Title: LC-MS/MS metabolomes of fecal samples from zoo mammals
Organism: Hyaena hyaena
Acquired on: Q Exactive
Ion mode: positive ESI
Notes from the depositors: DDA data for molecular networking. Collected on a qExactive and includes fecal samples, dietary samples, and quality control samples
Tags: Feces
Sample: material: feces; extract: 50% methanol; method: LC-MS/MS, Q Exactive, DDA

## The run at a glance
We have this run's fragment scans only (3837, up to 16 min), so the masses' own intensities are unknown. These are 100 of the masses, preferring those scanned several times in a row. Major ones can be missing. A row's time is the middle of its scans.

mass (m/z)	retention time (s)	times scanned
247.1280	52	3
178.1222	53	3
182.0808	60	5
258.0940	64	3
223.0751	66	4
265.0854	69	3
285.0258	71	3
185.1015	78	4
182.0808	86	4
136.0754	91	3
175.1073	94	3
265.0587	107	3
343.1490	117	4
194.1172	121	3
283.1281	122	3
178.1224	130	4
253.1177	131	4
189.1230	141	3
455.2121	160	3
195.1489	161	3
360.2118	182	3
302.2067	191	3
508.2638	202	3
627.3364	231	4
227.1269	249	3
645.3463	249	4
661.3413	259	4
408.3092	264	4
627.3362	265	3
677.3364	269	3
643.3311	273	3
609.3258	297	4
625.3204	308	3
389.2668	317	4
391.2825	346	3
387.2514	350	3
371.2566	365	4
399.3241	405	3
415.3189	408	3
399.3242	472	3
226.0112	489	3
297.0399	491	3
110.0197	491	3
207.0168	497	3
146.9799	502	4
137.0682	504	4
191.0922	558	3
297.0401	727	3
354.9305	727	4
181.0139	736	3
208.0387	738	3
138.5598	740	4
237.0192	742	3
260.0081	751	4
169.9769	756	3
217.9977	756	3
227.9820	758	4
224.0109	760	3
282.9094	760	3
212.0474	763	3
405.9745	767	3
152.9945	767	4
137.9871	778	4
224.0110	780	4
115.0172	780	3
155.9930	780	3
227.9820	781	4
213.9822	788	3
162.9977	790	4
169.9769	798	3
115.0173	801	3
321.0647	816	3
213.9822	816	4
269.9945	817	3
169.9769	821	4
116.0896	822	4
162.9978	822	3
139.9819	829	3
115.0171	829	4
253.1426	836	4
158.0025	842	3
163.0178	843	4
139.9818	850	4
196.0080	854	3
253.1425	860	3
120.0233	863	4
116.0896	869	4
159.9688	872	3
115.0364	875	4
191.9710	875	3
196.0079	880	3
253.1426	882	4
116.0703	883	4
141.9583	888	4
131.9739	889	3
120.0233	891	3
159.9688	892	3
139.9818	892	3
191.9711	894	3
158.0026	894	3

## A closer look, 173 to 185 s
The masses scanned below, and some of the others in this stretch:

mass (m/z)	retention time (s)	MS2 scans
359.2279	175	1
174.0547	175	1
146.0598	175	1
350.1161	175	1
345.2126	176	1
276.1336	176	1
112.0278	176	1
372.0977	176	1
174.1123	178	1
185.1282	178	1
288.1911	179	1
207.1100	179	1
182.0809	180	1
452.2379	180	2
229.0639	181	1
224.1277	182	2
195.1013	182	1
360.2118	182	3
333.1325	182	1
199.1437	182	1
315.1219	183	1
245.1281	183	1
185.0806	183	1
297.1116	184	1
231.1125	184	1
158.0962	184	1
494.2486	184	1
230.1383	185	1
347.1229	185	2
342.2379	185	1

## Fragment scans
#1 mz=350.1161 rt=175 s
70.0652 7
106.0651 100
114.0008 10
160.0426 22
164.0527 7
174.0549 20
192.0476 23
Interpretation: Level 2: Ampicillin | C16H19N3O4S | [M+H]+ | CC1(C)SC2C(NC(=O)C(N)c3ccccc3)C(=O)N2C1C(=O)O.
Fragment ions:
- 192.0476 = C10H10NOS+ loss of C6H10N2O3
- 174.0549 = C10H8NO2+ loss of C6H12N2O2S
- 164.0527 = C9H10NS+ loss of C7H10N2O4
- 160.0426 = C6H10NO2S+ loss of C10H10N2O2
- 114.0008 = C4H4NOS+
- 106.0651 = C7H8N+ (piece *C(N)c1ccccc1)
- 70.0652 = C4H8N+

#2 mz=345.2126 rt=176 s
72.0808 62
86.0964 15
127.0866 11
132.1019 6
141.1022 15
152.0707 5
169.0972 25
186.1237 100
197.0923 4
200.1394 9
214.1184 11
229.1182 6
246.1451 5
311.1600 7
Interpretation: Likely formula C15H28N4O5 ([M+H]+, ion C15H29N4O5+). (p = 0.97).
Fragment ions:
- 246.1451 = C10H20N3O4+ loss of C5H9NO
- 229.1182 = C10H17N2O4+ loss of C5H12N2O
- 214.1184 = C9H16N3O3+ loss of C6H13NO2
- 200.1394 = C9H18N3O2+ loss of C6H11NO3
- 197.0923 = C9H13N2O3+ loss of C6H16N2O2
- 186.1237 = C8H16N3O2+ loss of C7H13NO3
- 169.0972 = C8H13N2O2+ loss of C7H16N2O3
- 152.0707 = C8H10NO2+ loss of C7H19N3O3
- 141.1022 = C7H13N2O+
- 132.1019 = C6H14NO2+
- 127.0866 = C6H11N2O+
- 86.0964 = C5H12N+
- 72.0808 = C4H10N+
Candidates for C15H28N4O5 [M+H]+, with the chance of each:
- Asn-Val-Ile, CCC(C)C(NC(=O)C(NC(=O)C(N)CC(N)=O)C(C)C)C(=O)O 0.11
- Asn-Val-Leu, CC(C)CC(NC(=O)C(NC(=O)C(N)CC(N)=O)C(C)C)C(=O)O 0.05
- not listed 0.84

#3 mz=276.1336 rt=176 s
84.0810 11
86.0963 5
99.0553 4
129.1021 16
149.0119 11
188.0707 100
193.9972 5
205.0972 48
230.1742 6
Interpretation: [M+H]+ of C14H17N3O3; probably Alanyl-tryptophan, CC(N)C(=O)NC(Cc1c[nH]c2ccccc12)C(=O)O or a near isomer. (p = 0.70). Likely class: Carboxylic acids and derivatives.
Fragment ions:
- 205.0972 = C11H13N2O2+ loss of C3H5NO
- 188.0707 = C11H10NO2+ loss of C3H8N2O
- 129.1021 = C6H13N2O+ loss of C8H5NO2
- 99.0553 = C4H7N2O+ loss of C10H11NO2
- 86.0963 = C5H12N+ loss of C9H6N2O3
- 84.0810 = C5H10N+ loss of C9H8N2O3

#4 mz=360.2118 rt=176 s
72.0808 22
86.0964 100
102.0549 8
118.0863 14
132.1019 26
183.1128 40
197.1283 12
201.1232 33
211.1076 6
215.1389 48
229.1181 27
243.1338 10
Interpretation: Likely formula C16H29N3O6 ([M+H]+, ion C16H30N3O6+). (p = 0.99).
Fragment ions:
- 243.1338 = C11H19N2O4+ loss of C5H11NO2
- 229.1181 = C10H17N2O4+ loss of C6H13NO2
- 215.1389 = C10H19N2O3+ loss of C6H11NO3
- 211.1076 = C10H15N2O3+ loss of C6H15NO3
- 201.1232 = C9H17N2O3+ loss of C7H13NO3
- 197.1283 = C10H17N2O2+ loss of C6H13NO4
- 183.1128 = C9H15N2O2+ loss of C7H15NO4
- 132.1019 = C6H14NO2+
- 118.0863 = C5H12NO2+
- 102.0549 = C4H8NO2+
- 86.0964 = C5H12N+
- 72.0808 = C4H10N+
Candidates for C16H29N3O6 [M+H]+, with the chance of each:
- Ile-Glu-Val, CCC(C)C(N)C(=O)NC(CCC(=O)O)C(=O)NC(C(=O)O)C(C)C 0.43
- Leu-Glu-Val, CC(C)CC(N)C(=O)NC(CCC(=O)O)C(=O)NC(C(=O)O)C(C)C 0.09
- not listed 0.48

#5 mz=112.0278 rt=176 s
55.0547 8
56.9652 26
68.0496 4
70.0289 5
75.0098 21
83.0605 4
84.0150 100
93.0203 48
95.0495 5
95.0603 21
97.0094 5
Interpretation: Small ions: 70.0289 C3H4NO+.

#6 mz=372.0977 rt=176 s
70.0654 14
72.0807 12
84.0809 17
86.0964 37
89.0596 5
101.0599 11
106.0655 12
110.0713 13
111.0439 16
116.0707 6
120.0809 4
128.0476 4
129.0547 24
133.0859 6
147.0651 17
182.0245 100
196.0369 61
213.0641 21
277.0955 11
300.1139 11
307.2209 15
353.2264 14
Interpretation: Appears at about the same time as scan 1, and the two masses fit one molecule, C16H19N3O4S, as [M+H]+ there and [M+Na]+ here. [M+Na]+ of C16H19N3O4S; probably Ampicillin, CC1(C)SC2C(NC(=O)C(N)c3ccccc3)C(=O)N2C1C(=O)O or a near isomer. (p = 0.83).
Fragment ions:
- 300.1139 = C14H19N3NaOS+ loss of C2O3
- 277.0955 = C15H14N2NaO2+ loss of CH5NO2S
- 213.0641 = C10H10N2NaO2+ loss of C6H9NO2S
- 196.0369 = C10H7NNaO2+ loss of C6H12N2O2S
- 147.0651 = C6H11O4+
- 129.0547 = C6H9O3+
- 128.0476 = C7H7NNa+
- 120.0809 = C8H10N+
- 116.0707 = C5H10NO2+
- 111.0439 = C6H7O2+
- 110.0713 = C5H8N3+
- 106.0655 = C7H8N+
- 101.0599 = C5H9O2+
- 86.0964 = C5H12N+
- 84.0809 = C5H10N+
- 72.0807 = C4H10N+
- 70.0654 = C4H8N+

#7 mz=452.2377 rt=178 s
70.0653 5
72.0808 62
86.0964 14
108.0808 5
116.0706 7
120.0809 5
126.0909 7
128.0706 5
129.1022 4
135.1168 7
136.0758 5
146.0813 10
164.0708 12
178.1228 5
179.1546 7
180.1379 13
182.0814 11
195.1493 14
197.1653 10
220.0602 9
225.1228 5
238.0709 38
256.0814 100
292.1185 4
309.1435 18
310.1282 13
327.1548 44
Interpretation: Tentative composition C22H34N3O7+. (p = 0.70).
Fragment ions:
- 327.1548 = C15H23N2O6+ loss of C7H11NO
- 310.1282 = C15H20NO6+ loss of C7H14N2O
- 309.1435 = C15H21N2O5+ loss of C7H13NO2
- 292.1185 = C15H18NO5+ loss of C7H16N2O2
- 256.0814 = C11H14NO6+ loss of C11H20N2O
- 238.0709 = C11H12NO5+
- 225.1228 = C11H17N2O3+
- 220.0602 = C11H10NO4+
- 197.1653 = C11H21N2O+
- 195.1493 = C11H19N2O+
- 182.0814 = C9H12NO3+
- 180.1379 = C11H18NO+
- 179.1546 = C11H19N2+
- 178.1228 = C11H16NO+
- 164.0708 = C9H10NO2+
- 146.0813 = C6H12NO3+
- 136.0758 = C8H10NO+
- 135.1168 = C10H15+
- 129.1022 = C6H13N2O+
- 128.0706 = C6H10NO2+
- 126.0909 = C7H12NO+
- 120.0809 = C8H10N+
- 116.0706 = C5H10NO2+
- 108.0808 = C7H10N+
- 86.0964 = C5H12N+
- 72.0808 = C4H10N+
- 70.0653 = C4H8N+

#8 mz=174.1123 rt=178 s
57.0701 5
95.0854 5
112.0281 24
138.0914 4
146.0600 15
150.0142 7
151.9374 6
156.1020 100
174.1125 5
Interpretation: Likely formula C8H15NO3 ([M+H]+, ion C8H16NO3+). (p = 0.85).
Fragment ions:
- 174.1125 = C8H16NO3+ (precursor)
- 156.1020 = C8H14NO2+ loss of H2O
- 138.0914 = C8H12NO+ loss of 2 H2O
- 95.0854 = C7H11+ loss of CH5NO3
- 57.0701 = C4H9+ loss of C4H7NO3

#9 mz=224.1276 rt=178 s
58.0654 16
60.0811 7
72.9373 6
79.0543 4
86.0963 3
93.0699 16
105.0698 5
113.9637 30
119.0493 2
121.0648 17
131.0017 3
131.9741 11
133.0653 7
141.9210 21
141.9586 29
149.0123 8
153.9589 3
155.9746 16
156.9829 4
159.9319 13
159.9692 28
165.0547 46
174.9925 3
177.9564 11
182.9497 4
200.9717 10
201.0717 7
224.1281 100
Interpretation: The ion is C12H18NO3+. This scan alone may not settle the call.

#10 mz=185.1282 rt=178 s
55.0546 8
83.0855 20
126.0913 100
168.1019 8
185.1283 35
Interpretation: The ion is C9H17N2O2+. (p = 0.94).
Fragment ions:
- 185.1283 = C9H17N2O2+ (precursor)
- 168.1019 = C9H14NO2+ loss of NH3
- 126.0913 = C7H12NO+ loss of C2H5NO
- 83.0855 = C6H11+ loss of C3H6N2O2
- 55.0546 = C4H7+ loss of C5H10N2O2

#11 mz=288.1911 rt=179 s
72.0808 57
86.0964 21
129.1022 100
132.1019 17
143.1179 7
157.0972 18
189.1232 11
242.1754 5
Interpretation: Likely formula C13H25N3O4 ([M+H]+, ion C13H26N3O4+). (p = 0.99). Likely class: Carboxylic acids and derivatives.
Fragment ions:
- 189.1232 = C8H17N2O3+ loss of C5H9NO
- 157.0972 = C7H13N2O2+ loss of C6H13NO2
- 143.1179 = C7H15N2O+ loss of C6H11NO3
- 132.1019 = C6H14NO2+ loss of C7H12N2O2
- 129.1022 = C6H13N2O+ loss of C7H13NO3
- 86.0964 = C5H12N+
- 72.0808 = C4H10N+
Candidates for C13H25N3O4 [M+H]+, with the chance of each:
- Gly-Val-Leu, CC(C)CC(NC(=O)C(NC(=O)CN)C(C)C)C(=O)O 0.32
- Gly-Val-Ile, CCC(C)C(NC(=O)C(NC(=O)CN)C(C)C)C(=O)O 0.07
- not listed 0.61

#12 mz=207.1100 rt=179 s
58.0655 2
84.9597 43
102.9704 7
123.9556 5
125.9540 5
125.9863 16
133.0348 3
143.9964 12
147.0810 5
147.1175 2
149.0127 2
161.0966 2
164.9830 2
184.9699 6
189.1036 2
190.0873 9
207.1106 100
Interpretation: The ion is C9H16N2NaO2+. Another ion of the same compound would help confirm this.

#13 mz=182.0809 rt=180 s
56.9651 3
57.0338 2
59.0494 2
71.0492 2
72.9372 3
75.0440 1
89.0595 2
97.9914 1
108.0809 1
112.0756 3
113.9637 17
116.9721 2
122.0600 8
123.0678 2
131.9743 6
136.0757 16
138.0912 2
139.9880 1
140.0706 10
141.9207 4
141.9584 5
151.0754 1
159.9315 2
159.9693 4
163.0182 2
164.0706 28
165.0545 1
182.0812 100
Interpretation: Tentative composition C9H12NO3+. (p = 0.89).
Fragment ions:
- 182.0812 = C9H12NO3+ (precursor)
- 165.0545 = C9H9O3+ loss of NH3
- 164.0706 = C9H10NO2+ loss of H2O
- 140.0706 = C7H10NO2+ loss of C2H2O
- 138.0912 = C8H12NO+ loss of CO2
- 136.0757 = C8H10NO+ loss of CH2O2
- 122.0600 = C7H8NO+ loss of C2H4O2
- 112.0756 = C6H10NO+ loss of C3H2O2
- 108.0809 = C7H10N+ loss of C2H2O3
- 89.0595 = C4H9O2+ loss of C5H3NO
- 75.0440 = C3H7O2+ loss of C6H5NO
- 71.0492 = C4H7O+ loss of C5H5NO2
- 59.0494 = C3H7O+ loss of C6H5NO2
- 57.0338 = C3H5O+ loss of C6H7NO2

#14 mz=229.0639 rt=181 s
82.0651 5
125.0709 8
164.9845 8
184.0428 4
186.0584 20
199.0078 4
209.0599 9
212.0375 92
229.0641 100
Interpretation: Probably not a sample metabolite as such: iron adduct ion, FeC11H18Na+. (p = 0.83)

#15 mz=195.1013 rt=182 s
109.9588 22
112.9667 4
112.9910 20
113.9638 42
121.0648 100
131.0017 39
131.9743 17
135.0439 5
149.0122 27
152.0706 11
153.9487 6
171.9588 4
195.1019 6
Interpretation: Tentative composition C11H15O3+. This spectrum alone may not be enough to confirm it. Some main peaks are unassigned, so the spectrum may be mixed.

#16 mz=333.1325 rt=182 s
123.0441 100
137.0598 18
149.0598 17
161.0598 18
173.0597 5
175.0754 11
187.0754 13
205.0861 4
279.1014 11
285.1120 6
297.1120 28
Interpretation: The ion is C18H21O6+. (p = 0.98).
Fragment ions:
- 297.1120 = C18H17O4+ loss of 2 H2O
- 285.1120 = C17H17O4+ loss of CH4O2
- 279.1014 = C18H15O3+ loss of 3 H2O
- 205.0861 = C12H13O3+ loss of C6H8O3
- 187.0754 = C12H11O2+ loss of C6H10O4
- 175.0754 = C11H11O2+ loss of C7H10O4
- 173.0597 = C11H9O2+ loss of C7H12O4
- 161.0598 = C10H9O2+ loss of C8H12O4
- 149.0598 = C9H9O2+ loss of C9H12O4
- 137.0598 = C8H9O2+ loss of C10H12O4
- 123.0441 = C7H7O2+

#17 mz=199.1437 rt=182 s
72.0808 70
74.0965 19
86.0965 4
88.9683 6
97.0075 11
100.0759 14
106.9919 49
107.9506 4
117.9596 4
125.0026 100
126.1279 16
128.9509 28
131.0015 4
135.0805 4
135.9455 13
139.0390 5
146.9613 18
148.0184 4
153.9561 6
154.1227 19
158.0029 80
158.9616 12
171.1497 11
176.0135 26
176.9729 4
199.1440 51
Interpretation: Tentative composition C10H19N2O2+. Some main peaks are unassigned, so the spectrum may be mixed.

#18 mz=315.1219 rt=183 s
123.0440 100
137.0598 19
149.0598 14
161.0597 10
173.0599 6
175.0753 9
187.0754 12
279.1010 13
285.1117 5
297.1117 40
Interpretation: Likely formula C18H18O5 ([M+H]+, ion C18H19O5+). (p = 0.75).
Fragment ions:
- 297.1117 = C18H17O4+ loss of H2O
- 285.1117 = C17H17O4+ loss of CH2O
- 279.1010 = C18H15O3+ loss of 2 H2O
- 187.0754 = C12H11O2+ loss of C6H8O3
- 175.0753 = C11H11O2+ loss of C7H8O3
- 173.0599 = C11H9O2+ loss of C7H10O3
- 161.0597 = C10H9O2+ loss of C8H10O3
- 149.0598 = C9H9O2+ loss of C9H10O3
- 137.0598 = C8H9O2+ loss of C10H10O3
- 123.0440 = C7H7O2+ loss of C11H12O3

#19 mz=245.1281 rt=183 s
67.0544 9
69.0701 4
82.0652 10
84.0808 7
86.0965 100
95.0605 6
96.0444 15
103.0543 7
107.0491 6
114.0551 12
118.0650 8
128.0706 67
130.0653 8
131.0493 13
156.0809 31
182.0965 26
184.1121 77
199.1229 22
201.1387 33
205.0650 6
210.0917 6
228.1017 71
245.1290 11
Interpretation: The ion is C14H17N2O2+. (p = 0.99).
Fragment ions:
- 245.1290 = C14H17N2O2+ (precursor)
- 228.1017 = C14H14NO2+ loss of NH3
- 210.0917 = C14H12NO+ loss of H2O + NH3
- 201.1387 = C13H17N2+ loss of CO2
- 199.1229 = C13H15N2+ loss of CH2O2
- 184.1121 = C13H14N+ loss of CH3NO2
- 182.0965 = C13H12N+ loss of CH5NO2
- 156.0809 = C11H10N+ loss of C3H7NO2
- 131.0493 = C9H7O+ loss of C5H10N2O
- 130.0653 = C9H8N+ loss of C5H9NO2
- 128.0706 = C6H10NO2+ loss of C8H7N
- 118.0650 = C8H8N+ loss of C6H9NO2
- 114.0551 = C5H8NO2+ loss of C9H9N
- 107.0491 = C7H7O+ loss of C7H10N2O
- 103.0543 = C8H7+ loss of C6H10N2O2
- 96.0444 = C5H6NO+ loss of C9H11NO
- 95.0605 = C5H7N2+ loss of C9H10O2
- 86.0965 = C5H12N+ loss of C9H5NO2
- 84.0808 = C5H10N+ loss of C9H7NO2
- 82.0652 = C5H8N+ loss of C9H9NO2
- 69.0701 = C5H9+ loss of C9H8N2O2
- 67.0544 = C5H7+ loss of C9H10N2O2

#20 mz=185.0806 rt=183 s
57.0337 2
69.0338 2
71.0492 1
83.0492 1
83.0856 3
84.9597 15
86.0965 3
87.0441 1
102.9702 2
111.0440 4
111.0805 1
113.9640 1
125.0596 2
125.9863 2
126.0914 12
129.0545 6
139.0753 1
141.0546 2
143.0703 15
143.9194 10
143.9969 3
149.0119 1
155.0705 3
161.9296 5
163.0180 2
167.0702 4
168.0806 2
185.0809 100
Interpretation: Mass differences fit H2O to 167.0702, CH2O to 155.0705, C2H2O to 143.0703, C2H4O2 to 125.0596. Small ions: 155.0705 C8H11O3+, 143.0703 C7H11O3+, 141.0546 C7H9O3+, 129.0545 C6H9O3+, 125.0596 C7H9O2+, 111.0805 C7H11O+, 111.0440 C6H7O2+, 87.0441 C4H7O2+, 83.0856 C6H11+, 83.0492 C5H7O+, 71.0492 C4H7O+, 69.0338 C4H5O+, 57.0337 C3H5O+.

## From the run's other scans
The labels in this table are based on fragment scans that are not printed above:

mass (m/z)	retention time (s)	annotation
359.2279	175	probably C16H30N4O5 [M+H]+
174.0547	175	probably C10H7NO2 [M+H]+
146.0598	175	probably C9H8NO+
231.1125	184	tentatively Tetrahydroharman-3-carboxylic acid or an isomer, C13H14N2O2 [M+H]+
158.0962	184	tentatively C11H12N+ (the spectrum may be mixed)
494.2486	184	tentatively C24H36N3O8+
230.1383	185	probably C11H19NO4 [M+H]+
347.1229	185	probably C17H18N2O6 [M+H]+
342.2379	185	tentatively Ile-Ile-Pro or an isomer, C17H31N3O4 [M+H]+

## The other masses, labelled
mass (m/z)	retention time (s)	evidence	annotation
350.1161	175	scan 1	putatively Ampicillin, C16H19N3O4S [M+H]+
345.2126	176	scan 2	probably C15H28N4O5 [M+H]+
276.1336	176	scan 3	likely Alanyl-tryptophan or an isomer, C14H17N3O3 [M+H]+
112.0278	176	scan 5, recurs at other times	unassigned (perhaps background, or a peak's tail)
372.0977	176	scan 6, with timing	probably [M+Na]+ of the molecule that gives 350.1161 (putatively Ampicillin)
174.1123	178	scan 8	probably C8H15NO3 [M+H]+
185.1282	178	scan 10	C9H17N2O2+
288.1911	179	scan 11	probably C13H25N3O4 [M+H]+
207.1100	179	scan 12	probably C9H16N2NaO2+
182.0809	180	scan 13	tentatively C9H12NO3+
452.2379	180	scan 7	tentatively C22H34N3O7+
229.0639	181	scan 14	probably an iron adduct ion
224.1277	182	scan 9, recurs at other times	probably C12H18NO3+ (perhaps background, or a peak's tail)
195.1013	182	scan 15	tentatively C11H15O3+ (the spectrum may be mixed)
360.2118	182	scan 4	probably C16H29N3O6 [M+H]+
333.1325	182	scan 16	C18H21O6+
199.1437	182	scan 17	tentatively C10H19N2O2+ (the spectrum may be mixed)
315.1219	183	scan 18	probably C18H18O5 [M+H]+
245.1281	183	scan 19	C14H17N2O2+
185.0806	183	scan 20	unassigned
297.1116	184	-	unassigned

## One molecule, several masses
- At 175 s, 2 masses probably come from one molecule, putatively Ampicillin (C16H19N3O4S): 350.1161 [M+H]+ and 372.0977 [M+Na]+.